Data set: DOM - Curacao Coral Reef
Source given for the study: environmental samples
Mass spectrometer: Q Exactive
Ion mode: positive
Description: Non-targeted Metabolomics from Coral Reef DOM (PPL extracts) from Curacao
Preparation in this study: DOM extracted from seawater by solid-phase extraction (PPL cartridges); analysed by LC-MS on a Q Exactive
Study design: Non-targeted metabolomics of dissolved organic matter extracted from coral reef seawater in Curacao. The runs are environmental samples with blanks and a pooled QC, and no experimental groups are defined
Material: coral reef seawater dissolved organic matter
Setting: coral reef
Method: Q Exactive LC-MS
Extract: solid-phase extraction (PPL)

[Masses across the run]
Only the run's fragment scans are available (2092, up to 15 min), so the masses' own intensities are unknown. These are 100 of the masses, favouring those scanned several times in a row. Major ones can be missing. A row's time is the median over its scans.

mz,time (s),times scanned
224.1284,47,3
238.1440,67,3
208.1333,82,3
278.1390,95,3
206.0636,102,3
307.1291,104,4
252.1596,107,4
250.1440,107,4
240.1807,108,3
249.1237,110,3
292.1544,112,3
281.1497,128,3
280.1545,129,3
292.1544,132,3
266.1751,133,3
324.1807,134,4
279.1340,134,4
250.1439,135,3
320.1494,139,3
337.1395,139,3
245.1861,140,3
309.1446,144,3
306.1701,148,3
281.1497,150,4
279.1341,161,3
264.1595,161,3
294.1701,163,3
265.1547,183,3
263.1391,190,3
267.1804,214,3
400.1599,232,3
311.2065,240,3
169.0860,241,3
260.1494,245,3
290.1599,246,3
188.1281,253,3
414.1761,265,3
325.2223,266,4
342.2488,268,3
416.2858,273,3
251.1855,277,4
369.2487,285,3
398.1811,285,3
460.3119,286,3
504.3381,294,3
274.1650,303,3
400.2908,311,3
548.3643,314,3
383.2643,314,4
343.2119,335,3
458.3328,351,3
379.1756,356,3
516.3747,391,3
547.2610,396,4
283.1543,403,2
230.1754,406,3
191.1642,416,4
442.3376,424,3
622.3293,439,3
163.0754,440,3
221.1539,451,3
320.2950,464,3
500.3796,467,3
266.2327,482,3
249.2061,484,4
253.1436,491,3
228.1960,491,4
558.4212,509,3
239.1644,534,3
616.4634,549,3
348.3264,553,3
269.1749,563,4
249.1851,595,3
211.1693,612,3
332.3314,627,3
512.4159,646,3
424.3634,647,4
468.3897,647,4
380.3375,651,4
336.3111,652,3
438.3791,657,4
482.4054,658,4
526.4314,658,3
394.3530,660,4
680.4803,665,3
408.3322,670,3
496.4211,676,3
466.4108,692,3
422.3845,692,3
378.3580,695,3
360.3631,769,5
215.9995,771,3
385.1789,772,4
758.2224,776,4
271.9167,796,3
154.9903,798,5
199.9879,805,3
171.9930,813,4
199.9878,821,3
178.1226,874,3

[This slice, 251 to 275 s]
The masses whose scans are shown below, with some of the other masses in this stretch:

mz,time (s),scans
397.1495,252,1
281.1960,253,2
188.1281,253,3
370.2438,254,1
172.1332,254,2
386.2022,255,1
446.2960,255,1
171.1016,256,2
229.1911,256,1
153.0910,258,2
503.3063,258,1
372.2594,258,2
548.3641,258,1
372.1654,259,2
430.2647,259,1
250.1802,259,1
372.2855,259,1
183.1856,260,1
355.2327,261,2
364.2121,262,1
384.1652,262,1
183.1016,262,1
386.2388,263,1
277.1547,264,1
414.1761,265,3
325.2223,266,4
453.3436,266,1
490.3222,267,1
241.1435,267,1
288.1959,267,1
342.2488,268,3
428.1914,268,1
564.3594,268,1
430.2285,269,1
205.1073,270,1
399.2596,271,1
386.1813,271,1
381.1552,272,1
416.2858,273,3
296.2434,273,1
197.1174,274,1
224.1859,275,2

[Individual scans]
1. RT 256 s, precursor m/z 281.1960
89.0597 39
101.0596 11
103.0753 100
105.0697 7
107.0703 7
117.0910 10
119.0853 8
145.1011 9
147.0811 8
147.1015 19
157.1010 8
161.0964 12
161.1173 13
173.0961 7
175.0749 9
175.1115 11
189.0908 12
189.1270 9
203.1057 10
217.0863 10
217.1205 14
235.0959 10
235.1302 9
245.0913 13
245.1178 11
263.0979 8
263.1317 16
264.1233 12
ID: C13H29O6+; most likely C13H28O6 as [M+H]+. No structure assigned.
Assigned peaks: 161.1173 = C8H17O3+ (loss of C5H12O3); 147.1015 = C7H15O3+ (loss of C6H14O3); 147.0811 = C10H11O+; 145.1011 = C11H13+; 119.0853 = C9H11+; 117.0910 = C6H13O2+ (loss of C7H16O4); 107.0703 = C4H11O3+ (loss of C9H18O3); 105.0697 = C8H9+; 103.0753 = C5H11O2+ (loss of C8H18O4); 101.0596 = C5H9O2+; 89.0597 = C4H9O2+ (loss of C9H20O4)

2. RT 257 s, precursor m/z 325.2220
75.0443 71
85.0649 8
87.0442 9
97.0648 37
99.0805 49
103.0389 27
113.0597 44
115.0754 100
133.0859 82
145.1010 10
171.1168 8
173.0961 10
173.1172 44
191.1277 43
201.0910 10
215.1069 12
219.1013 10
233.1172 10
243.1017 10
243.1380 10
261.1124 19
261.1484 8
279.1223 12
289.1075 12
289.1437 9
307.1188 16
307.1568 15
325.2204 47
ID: C15H33O7+; most likely C15H32O7 as [M+H]+. No structure assigned.
Assigned peaks: 325.2204 = C15H33O7+ (precursor); 191.1277 = C9H19O4+ (loss of C6H14O3); 173.1172 = C9H17O3+; 173.0961 = C12H13O+; 171.1168 = C13H15+; 145.1010 = C11H13+; 133.0859 = C6H13O3+ (loss of C9H20O4); 115.0754 = C6H11O2+; 113.0597 = C6H9O2+; 103.0389 = C4H7O3+; 99.0805 = C6H11O+; 97.0648 = C6H9O+; 87.0442 = C4H7O2+; 85.0649 = C5H9O+; 75.0443 = C3H7O2+

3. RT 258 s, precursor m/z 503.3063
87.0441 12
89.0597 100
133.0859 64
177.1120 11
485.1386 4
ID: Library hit: undecaethylene glycol; C22H46O12; [M+H]+; OCCOCCOCCOCCOCCOCCOCCOCCOCCOCCOCCO.
Assigned peaks: 177.1120 = C8H17O4+; 133.0859 = C6H13O3+; 89.0597 = C4H9O2+; 87.0441 = C4H7O2+

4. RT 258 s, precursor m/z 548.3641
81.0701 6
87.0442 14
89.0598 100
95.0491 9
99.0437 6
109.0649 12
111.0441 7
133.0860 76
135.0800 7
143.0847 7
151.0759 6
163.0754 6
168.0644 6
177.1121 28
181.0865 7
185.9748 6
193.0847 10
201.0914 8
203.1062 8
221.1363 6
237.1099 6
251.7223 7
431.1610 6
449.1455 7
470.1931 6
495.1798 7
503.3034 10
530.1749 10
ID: C24H54NO12+; most likely C24H50O12 as [M+NH4]+. No structure assigned.
Ranked candidates for C24H50O12 [M+NH4]+: CCOCCOCCOCCOCCOCCOCCOCCOCCOCCOCCOCCO (in silico): 8%; OCCOCCOCCOCCOCCCCOCCOCCOCCOCCOCCOCCO (in silico): 3%; none of these: 89%
Assigned peaks: 203.1062 = C13H15O2+; 201.0914 = C13H13O2+; 181.0865 = C10H13O3+; 177.1121 = C8H17O4+; 163.0754 = C10H11O2+; 151.0759 = C9H11O2+; 143.0847 = C11H11+; 135.0800 = C9H11O+; 133.0860 = C6H13O3+; 111.0441 = C6H7O2+; 109.0649 = C7H9O+; 99.0437 = C5H7O2+; 95.0491 = C6H7O+; 89.0598 = C4H9O2+; 87.0442 = C4H7O2+; 81.0701 = C6H9+

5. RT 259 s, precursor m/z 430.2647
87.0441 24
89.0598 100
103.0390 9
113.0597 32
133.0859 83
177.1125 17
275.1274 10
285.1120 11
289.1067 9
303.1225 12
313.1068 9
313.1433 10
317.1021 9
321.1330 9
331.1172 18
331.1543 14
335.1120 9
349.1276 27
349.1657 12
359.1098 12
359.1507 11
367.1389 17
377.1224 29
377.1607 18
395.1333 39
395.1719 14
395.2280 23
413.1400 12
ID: C18H40NO10+; most likely C18H36O10 as [M+NH4]+. No structure assigned.
Ranked candidates for C18H36O10 [M+NH4]+: COC(=O)CCOCCOCCOCCOCCOCCOCCOCCO: 23%; O=C(O)CCCOCCOCCOCCOCCOCCOCCOCCO (in silico): 3%; none of these: 74%
Assigned peaks: 395.2280 = C18H35O9+ (loss of H2O + NH3); 177.1125 = C8H17O4+; 133.0859 = C6H13O3+; 113.0597 = C6H9O2+; 103.0390 = C4H7O3+; 89.0598 = C4H9O2+; 87.0441 = C4H7O2+

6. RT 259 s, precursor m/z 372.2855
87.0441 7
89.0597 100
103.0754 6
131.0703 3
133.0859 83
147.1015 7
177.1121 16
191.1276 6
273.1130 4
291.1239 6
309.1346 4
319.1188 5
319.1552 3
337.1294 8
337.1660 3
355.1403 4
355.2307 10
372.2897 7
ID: C19H38N3O4+; most likely C19H37N3O4 as [M+H]+. No structure assigned.
Assigned peaks: 372.2897 = C19H38N3O4+ (precursor); 191.1276 = C9H19O4+ (loss of C10H19N3); 147.1015 = C7H15O3+; 103.0754 = C5H11O2+; 87.0441 = C4H7O2+

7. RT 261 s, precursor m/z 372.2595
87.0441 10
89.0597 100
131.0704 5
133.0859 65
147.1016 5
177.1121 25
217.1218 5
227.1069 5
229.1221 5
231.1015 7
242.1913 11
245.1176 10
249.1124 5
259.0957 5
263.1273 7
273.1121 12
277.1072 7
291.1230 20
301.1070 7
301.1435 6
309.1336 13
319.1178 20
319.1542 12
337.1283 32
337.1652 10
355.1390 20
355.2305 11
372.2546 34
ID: Best ion formula, uncertain: C16H38NO8+. This ion alone may not settle the call.
Assigned peaks: 177.1121 = C8H17O4+; 147.1016 = C7H15O3+; 133.0859 = C6H13O3+; 131.0704 = C6H11O3+; 89.0597 = C4H9O2+; 87.0441 = C4H7O2+

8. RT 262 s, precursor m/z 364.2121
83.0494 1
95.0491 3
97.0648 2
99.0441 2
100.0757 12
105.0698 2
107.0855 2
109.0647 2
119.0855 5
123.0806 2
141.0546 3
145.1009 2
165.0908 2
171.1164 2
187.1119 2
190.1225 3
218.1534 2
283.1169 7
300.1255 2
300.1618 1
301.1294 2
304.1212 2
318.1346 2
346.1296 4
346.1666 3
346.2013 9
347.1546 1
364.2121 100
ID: The ion is C20H30NO5+.
Assigned peaks: 364.2121 = C20H30NO5+ (precursor); 346.2013 = C20H28NO4+ (loss of H2O); 218.1534 = C14H20NO+ (loss of C6H10O4); 190.1225 = C12H16NO+ (loss of C8H14O4); 187.1119 = C13H15O+ (loss of C7H15NO4); 171.1164 = C13H15+ (loss of C7H15NO5); 165.0908 = C10H13O2+ (loss of C10H17NO3); 145.1009 = C11H13+; 141.0546 = C7H9O3+; 123.0806 = C8H11O+; 119.0855 = C9H11+; 109.0647 = C7H9O+; 107.0855 = C8H11+; 105.0698 = C8H9+; 100.0757 = C5H10NO+; 99.0441 = C5H7O2+; 97.0648 = C6H9O+; 95.0491 = C6H7O+; 83.0494 = C5H7O+

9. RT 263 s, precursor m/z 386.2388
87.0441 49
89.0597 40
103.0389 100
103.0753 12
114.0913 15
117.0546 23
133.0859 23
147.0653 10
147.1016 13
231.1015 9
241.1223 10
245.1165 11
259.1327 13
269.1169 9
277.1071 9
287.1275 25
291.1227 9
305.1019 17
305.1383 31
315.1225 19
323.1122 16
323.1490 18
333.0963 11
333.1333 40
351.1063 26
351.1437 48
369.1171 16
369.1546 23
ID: C16H36NO9+; most likely C16H32O9 as [M+NH4]+. No structure assigned.

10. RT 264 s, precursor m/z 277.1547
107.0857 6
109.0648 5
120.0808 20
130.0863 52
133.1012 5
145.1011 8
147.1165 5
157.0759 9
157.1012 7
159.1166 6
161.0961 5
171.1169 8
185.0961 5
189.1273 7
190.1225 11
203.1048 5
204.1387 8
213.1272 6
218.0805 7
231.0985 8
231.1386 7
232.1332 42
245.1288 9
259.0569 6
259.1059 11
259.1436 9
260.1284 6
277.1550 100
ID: The ion is C15H21N2O3+.
Assigned peaks: 277.1550 = C15H21N2O3+ (precursor); 260.1284 = C15H18NO3+ (loss of NH3); 259.1436 = C15H19N2O2+ (loss of H2O); 245.1288 = C14H17N2O2+ (loss of CH4O); 232.1332 = C14H18NO2+ (loss of CH3NO); 218.0805 = C12H12NO3+ (loss of C3H9N); 204.1387 = C13H18NO+ (loss of C2H3NO2); 190.1225 = C12H16NO+ (loss of C3H5NO2); 189.1273 = C13H17O+ (loss of C2H4N2O2); 185.0961 = C13H13O+ (loss of C2H8N2O2); 171.1169 = C13H15+ (loss of C2H6N2O3); 161.0961 = C11H13O+ (loss of C4H8N2O2); 159.1166 = C12H15+ (loss of C3H6N2O3); 157.1012 = C12H13+ (loss of C3H8N2O3); 157.0759 = C10H9N2+ (loss of C5H12O3); 147.1165 = C11H15+ (loss of C4H6N2O3); 145.1011 = C11H13+ (loss of C4H8N2O3); 133.1012 = C10H13+ (loss of C5H8N2O3); 130.0863 = C6H12NO2+ (loss of C9H9NO); 120.0808 = C8H10N+ (loss of C7H11NO3); 109.0648 = C7H9O+ (loss of C8H12N2O2); 107.0857 = C8H11+ (loss of C7H10N2O3)

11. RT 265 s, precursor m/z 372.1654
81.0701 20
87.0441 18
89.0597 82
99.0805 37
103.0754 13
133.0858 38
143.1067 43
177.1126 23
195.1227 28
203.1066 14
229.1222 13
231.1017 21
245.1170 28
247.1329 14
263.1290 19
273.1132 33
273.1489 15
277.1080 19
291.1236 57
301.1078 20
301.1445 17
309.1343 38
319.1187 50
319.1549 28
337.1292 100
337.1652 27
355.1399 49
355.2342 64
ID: C17H26NO8+; most likely C17H22O8 as [M+NH4]+. No structure assigned.
Assigned peaks: 301.1078 = C17H17O5+; 291.1236 = C16H19O5+; 247.1329 = C15H19O3+ (loss of C2H7NO5); 245.1170 = C15H17O3+; 231.1017 = C14H15O3+; 229.1222 = C15H17O2+; 203.1066 = C13H15O2+ (loss of C4H11NO6); 195.1227 = C8H19O5+ (loss of C9H7NO3); 177.1126 = C8H17O4+ (loss of C9H9NO4); 143.1067 = C8H15O2+; 133.0858 = C6H13O3+; 103.0754 = C5H11O2+; 99.0805 = C6H11O+; 89.0597 = C4H9O2+; 87.0441 = C4H7O2+; 81.0701 = C6H9+

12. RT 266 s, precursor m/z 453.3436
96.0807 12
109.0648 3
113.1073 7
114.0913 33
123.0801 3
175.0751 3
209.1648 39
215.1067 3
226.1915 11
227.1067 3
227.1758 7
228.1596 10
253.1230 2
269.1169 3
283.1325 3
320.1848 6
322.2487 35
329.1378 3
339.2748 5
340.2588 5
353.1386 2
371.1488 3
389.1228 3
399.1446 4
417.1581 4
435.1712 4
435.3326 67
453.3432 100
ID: The ion is C24H45N4O4+.
Assigned peaks: 453.3432 = C24H45N4O4+ (precursor); 435.3326 = C24H43N4O3+ (loss of H2O); 340.2588 = C18H34N3O3+ (loss of C6H11NO); 339.2748 = C18H35N4O2+ (loss of C6H10O2); 322.2487 = C18H32N3O2+ (loss of C6H13NO2); 228.1596 = C12H22NO3+; 227.1758 = C12H23N2O2+; 227.1067 = C15H15O2+; 226.1915 = C12H24N3O+; 209.1648 = C12H21N2O+; 114.0913 = C6H12NO+; 113.1073 = C6H13N2+; 96.0807 = C6H10N+

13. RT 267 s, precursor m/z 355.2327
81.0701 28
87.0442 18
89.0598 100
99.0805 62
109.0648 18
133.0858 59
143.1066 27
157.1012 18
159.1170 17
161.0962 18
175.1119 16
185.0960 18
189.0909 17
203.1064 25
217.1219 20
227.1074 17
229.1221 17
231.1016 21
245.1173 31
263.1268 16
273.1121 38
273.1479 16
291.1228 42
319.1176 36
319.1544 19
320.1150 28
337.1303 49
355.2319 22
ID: C16H35O8+; most likely C16H34O8 as [M+H]+. No structure assigned. A better scan would help confirm this.
Ranked candidates for C16H34O8 [M+H]+: CCC(CO)(COCCOCCO)COCCOCCOCCO (in silico): 13%; none of these: 87%
Assigned peaks: 355.2319 = C16H35O8+ (precursor); 189.0909 = C12H13O2+; 185.0960 = C13H13O+; 175.1119 = C12H15O+; 161.0962 = C11H13O+; 159.1170 = C12H15+; 157.1012 = C12H13+; 143.1066 = C8H15O2+; 133.0858 = C6H13O3+; 109.0648 = C7H9O+; 99.0805 = C6H11O+; 89.0598 = C4H9O2+; 87.0442 = C4H7O2+; 81.0701 = C6H9+

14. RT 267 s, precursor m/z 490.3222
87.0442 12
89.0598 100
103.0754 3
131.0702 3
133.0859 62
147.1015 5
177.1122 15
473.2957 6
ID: [M+NH4]+ of C21H44O11, probably COCCOCCOCCOCCOCCOCCOCCOCCOCCOCCO.
Ranked candidates for C21H44O11 [M+NH4]+: COCCOCCOCCOCCOCCOCCOCCOCCOCCOCCO: 73%; none of these: 27%
Assigned peaks: 473.2957 = C21H45O11+ (loss of NH3); 177.1122 = C8H17O4+; 147.1015 = C7H15O3+; 133.0859 = C6H13O3+; 89.0598 = C4H9O2+; 87.0442 = C4H7O2+

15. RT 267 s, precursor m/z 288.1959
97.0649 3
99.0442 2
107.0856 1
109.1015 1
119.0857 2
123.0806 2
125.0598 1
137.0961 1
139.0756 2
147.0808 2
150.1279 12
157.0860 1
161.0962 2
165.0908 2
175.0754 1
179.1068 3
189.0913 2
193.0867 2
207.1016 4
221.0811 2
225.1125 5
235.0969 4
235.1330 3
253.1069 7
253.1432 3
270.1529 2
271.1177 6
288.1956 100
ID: The ion is C18H26NO2+.
Assigned peaks: 288.1956 = C18H26NO2+ (precursor); 189.0913 = C12H13O2+ (loss of C6H13N); 179.1068 = C11H15O2+ (loss of C7H11N); 175.0754 = C11H11O2+ (loss of C7H15N); 165.0908 = C10H13O2+ (loss of C8H13N); 161.0962 = C11H13O+ (loss of C7H13NO); 150.1279 = C10H16N+ (loss of C8H10O2); 147.0808 = C10H11O+ (loss of C8H15NO); 139.0756 = C8H11O2+ (loss of C10H15N); 137.0961 = C9H13O+ (loss of C9H13NO); 125.0598 = C7H9O2+ (loss of C11H17N); 123.0806 = C8H11O+ (loss of C10H15NO); 119.0857 = C9H11+ (loss of C9H15NO2); 109.1015 = C8H13+ (loss of C10H13NO2); 107.0856 = C8H11+ (loss of C10H15NO2); 99.0442 = C5H7O2+ (loss of C13H19N); 97.0649 = C6H9O+ (loss of C12H17NO)

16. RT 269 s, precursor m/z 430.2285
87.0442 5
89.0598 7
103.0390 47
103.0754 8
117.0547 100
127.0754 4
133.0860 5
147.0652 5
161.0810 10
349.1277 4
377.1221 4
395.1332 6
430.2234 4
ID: [M+NH4]+ of C17H32O11, probably COC(=O)COCCOCCOCCOCCOCCOCCOCC(=O)O.
Ranked candidates for C17H32O11 [M+NH4]+: COC(=O)COCCOCCOCCOCCOCCOCCOCC(=O)O: 72%; none of these: 28%
Assigned peaks: 430.2234 = C17H36NO11+ (precursor); 161.0810 = C7H13O4+; 147.0652 = C6H11O4+; 133.0860 = C6H13O3+; 127.0754 = C7H11O2+; 117.0547 = C5H9O3+; 103.0754 = C5H11O2+; 103.0390 = C4H7O3+; 89.0598 = C4H9O2+; 87.0442 = C4H7O2+

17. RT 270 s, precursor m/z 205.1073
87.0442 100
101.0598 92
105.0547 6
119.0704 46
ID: C9H17O5+; most likely C9H16O5 as [M+H]+. No structure assigned.
Assigned peaks: 119.0704 = C5H11O3+ (loss of C4H6O2); 105.0547 = C4H9O3+ (loss of C5H8O2); 101.0598 = C5H9O2+ (loss of C4H8O3); 87.0442 = C4H7O2+ (loss of C5H10O3)

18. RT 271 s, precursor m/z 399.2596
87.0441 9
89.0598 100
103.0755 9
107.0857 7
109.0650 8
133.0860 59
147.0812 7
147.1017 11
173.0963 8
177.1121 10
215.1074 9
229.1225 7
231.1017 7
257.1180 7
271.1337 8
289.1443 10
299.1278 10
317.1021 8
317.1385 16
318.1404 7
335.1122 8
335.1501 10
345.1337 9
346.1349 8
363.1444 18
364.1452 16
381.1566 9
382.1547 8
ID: Best ion formula, uncertain: C18H39O9+.
Ranked candidates for C18H38O9 [M+H]+: OCCOCCOCCOCCCOCCCOCCOCCOCCO: 9%; COCCOCCOCCOCCOCCOCCOCCOCCOC: 5%; 3,6,9,12,15,18,21,24-octaoxahexacosan-1-ol, CCOCCOCCOCCOCCOCCOCCOCCOCCO: 4%; OCCOCCOCCOCCCCOCCOCCOCCOCCO: 3%; none of these: 79%
Assigned peaks: 215.1074 = C14H15O2+; 177.1121 = C8H17O4+; 173.0963 = C12H13O+; 147.1017 = C7H15O3+; 147.0812 = C10H11O+; 133.0860 = C6H13O3+; 109.0650 = C7H9O+; 107.0857 = C8H11+; 103.0755 = C5H11O2+; 89.0598 = C4H9O2+; 87.0441 = C4H7O2+

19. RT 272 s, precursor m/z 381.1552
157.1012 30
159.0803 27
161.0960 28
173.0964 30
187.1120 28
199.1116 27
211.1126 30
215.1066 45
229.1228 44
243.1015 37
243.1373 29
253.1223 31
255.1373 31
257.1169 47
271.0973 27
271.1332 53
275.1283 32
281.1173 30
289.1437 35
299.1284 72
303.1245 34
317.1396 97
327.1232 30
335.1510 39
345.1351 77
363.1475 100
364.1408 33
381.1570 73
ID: C19H25O8+; most likely C19H24O8 as [M+H]+. No structure assigned.
Assigned peaks: 381.1570 = C19H25O8+ (precursor); 327.1232 = C19H19O5+ (loss of 3 H2O); 299.1284 = C18H19O4+; 289.1437 = C17H21O4+ (loss of C2H4O4); 281.1173 = C18H17O3+; 275.1283 = C16H19O4+ (loss of C3H6O4); 271.1332 = C17H19O3+ (loss of C2H6O5); 271.0973 = C16H15O4+; 257.1169 = C16H17O3+ (loss of C3H8O5); 255.1373 = C17H19O2+ (loss of C2H6O6); 253.1223 = C17H17O2+; 243.1373 = C16H19O2+ (loss of C3H6O6); 243.1015 = C15H15O3+ (loss of C4H10O5); 229.1228 = C15H17O2+ (loss of C4H8O6); 215.1066 = C14H15O2+ (loss of C5H10O6); 211.1126 = C15H15O+ (loss of C4H10O7); 199.1116 = C14H15O+ (loss of C5H10O7); 187.1120 = C13H15O+ (loss of C6H10O7); 173.0964 = C12H13O+; 161.0960 = C11H13O+; 159.0803 = C11H11O+; 157.1012 = C12H13+

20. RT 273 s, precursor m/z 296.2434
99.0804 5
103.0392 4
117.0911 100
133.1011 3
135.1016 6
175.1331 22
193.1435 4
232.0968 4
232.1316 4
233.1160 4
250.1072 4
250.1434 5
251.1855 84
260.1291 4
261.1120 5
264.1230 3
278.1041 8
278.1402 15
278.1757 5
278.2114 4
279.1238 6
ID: C14H34NO5+; most likely C14H30O5 as [M+NH4]+. No structure assigned. A better scan would help confirm this.
Assigned peaks: 251.1855 = C12H27O5+ (loss of C2H7N); 135.1016 = C6H15O3+ (loss of C8H19NO2); 117.0911 = C6H13O2+; 103.0392 = C4H7O3+; 99.0804 = C6H11O+

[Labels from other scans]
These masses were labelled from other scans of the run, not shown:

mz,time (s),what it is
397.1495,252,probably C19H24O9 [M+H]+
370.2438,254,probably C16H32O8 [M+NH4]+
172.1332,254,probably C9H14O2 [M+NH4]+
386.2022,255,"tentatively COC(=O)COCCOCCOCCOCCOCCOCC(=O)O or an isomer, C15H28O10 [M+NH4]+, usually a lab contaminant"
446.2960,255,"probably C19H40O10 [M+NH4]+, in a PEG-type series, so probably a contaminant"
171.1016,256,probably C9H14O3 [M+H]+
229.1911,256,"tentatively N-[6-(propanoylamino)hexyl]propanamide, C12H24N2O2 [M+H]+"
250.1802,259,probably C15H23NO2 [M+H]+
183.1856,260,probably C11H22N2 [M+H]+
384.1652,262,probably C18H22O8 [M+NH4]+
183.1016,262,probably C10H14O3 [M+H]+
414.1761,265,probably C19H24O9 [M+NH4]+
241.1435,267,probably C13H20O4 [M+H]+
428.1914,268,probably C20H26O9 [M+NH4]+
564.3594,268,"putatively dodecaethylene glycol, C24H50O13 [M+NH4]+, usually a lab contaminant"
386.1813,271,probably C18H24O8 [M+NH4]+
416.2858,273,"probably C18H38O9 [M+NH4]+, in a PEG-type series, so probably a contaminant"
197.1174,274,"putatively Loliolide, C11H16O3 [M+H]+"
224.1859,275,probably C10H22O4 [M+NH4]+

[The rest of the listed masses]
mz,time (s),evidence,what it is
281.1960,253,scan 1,probably C13H28O6 [M+H]+
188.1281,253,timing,probably [M+NH4]+ of the molecule that gives 171.1016 (C9H14O3)
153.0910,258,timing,probably [M+H-H2O]+ of the molecule that gives 171.1016 (C9H14O3)
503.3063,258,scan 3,"putatively undecaethylene glycol, C22H46O12 [M+H]+, usually a lab contaminant"
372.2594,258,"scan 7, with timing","probably [M+NH4]+ of the molecule that gives 355.2327 (C16H34O8), in a PEG-type series, so probably a contaminant"
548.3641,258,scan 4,probably C24H50O12 [M+NH4]+
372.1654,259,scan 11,probably C17H22O8 [M+NH4]+
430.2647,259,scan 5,probably C18H36O10 [M+NH4]+
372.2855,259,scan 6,probably C19H37N3O4 [M+H]+
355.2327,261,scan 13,"probably C16H34O8 [M+H]+, in a PEG-type series, so probably a contaminant"
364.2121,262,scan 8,C20H30NO5+
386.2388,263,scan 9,probably C16H32O9 [M+NH4]+
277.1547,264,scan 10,C15H21N2O3+
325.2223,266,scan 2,probably C15H32O7 [M+H]+
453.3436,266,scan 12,C24H45N4O4+
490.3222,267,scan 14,"likely COCCOCCOCCOCCOCCOCCOCCOCCOCCOCCO, C21H44O11 [M+NH4]+, usually a lab contaminant"
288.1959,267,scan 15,C18H26NO2+
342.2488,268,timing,probably [M+NH4]+ of the molecule that gives 325.2223 (C15H32O7)
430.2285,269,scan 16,"likely COC(=O)COCCOCCOCCOCCOCCOCCOCC(=O)O, C17H32O11 [M+NH4]+, usually a lab contaminant"
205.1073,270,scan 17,probably C9H16O5 [M+H]+
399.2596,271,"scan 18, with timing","probably [M+H]+ of the molecule that gives 416.2858 (C18H38O9), in a PEG-type series, so probably a contaminant"
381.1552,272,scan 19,probably C19H24O8 [M+H]+
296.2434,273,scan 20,probably C14H30O5 [M+NH4]+

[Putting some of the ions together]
- At 256 s, 3 masses probably come from one molecule, C9H14O3: 171.1016 [M+H]+, 188.1281 [M+NH4]+ and 153.0910 [M+H-H2O]+.
- At 261 s, 2 masses probably come from one molecule, C16H34O8, in a PEG-type series, so probably a contaminant: 355.2327 [M+H]+ and 372.2594 [M+NH4]+.
- At 266 s, 2 masses probably come from one molecule, C15H32O7: 325.2223 [M+H]+ and 342.2488 [M+NH4]+.
- At 273 s, 2 masses probably come from one molecule, C18H38O9, in a PEG-type series, so probably a contaminant: 416.2858 [M+NH4]+ and 399.2596 [M+H]+.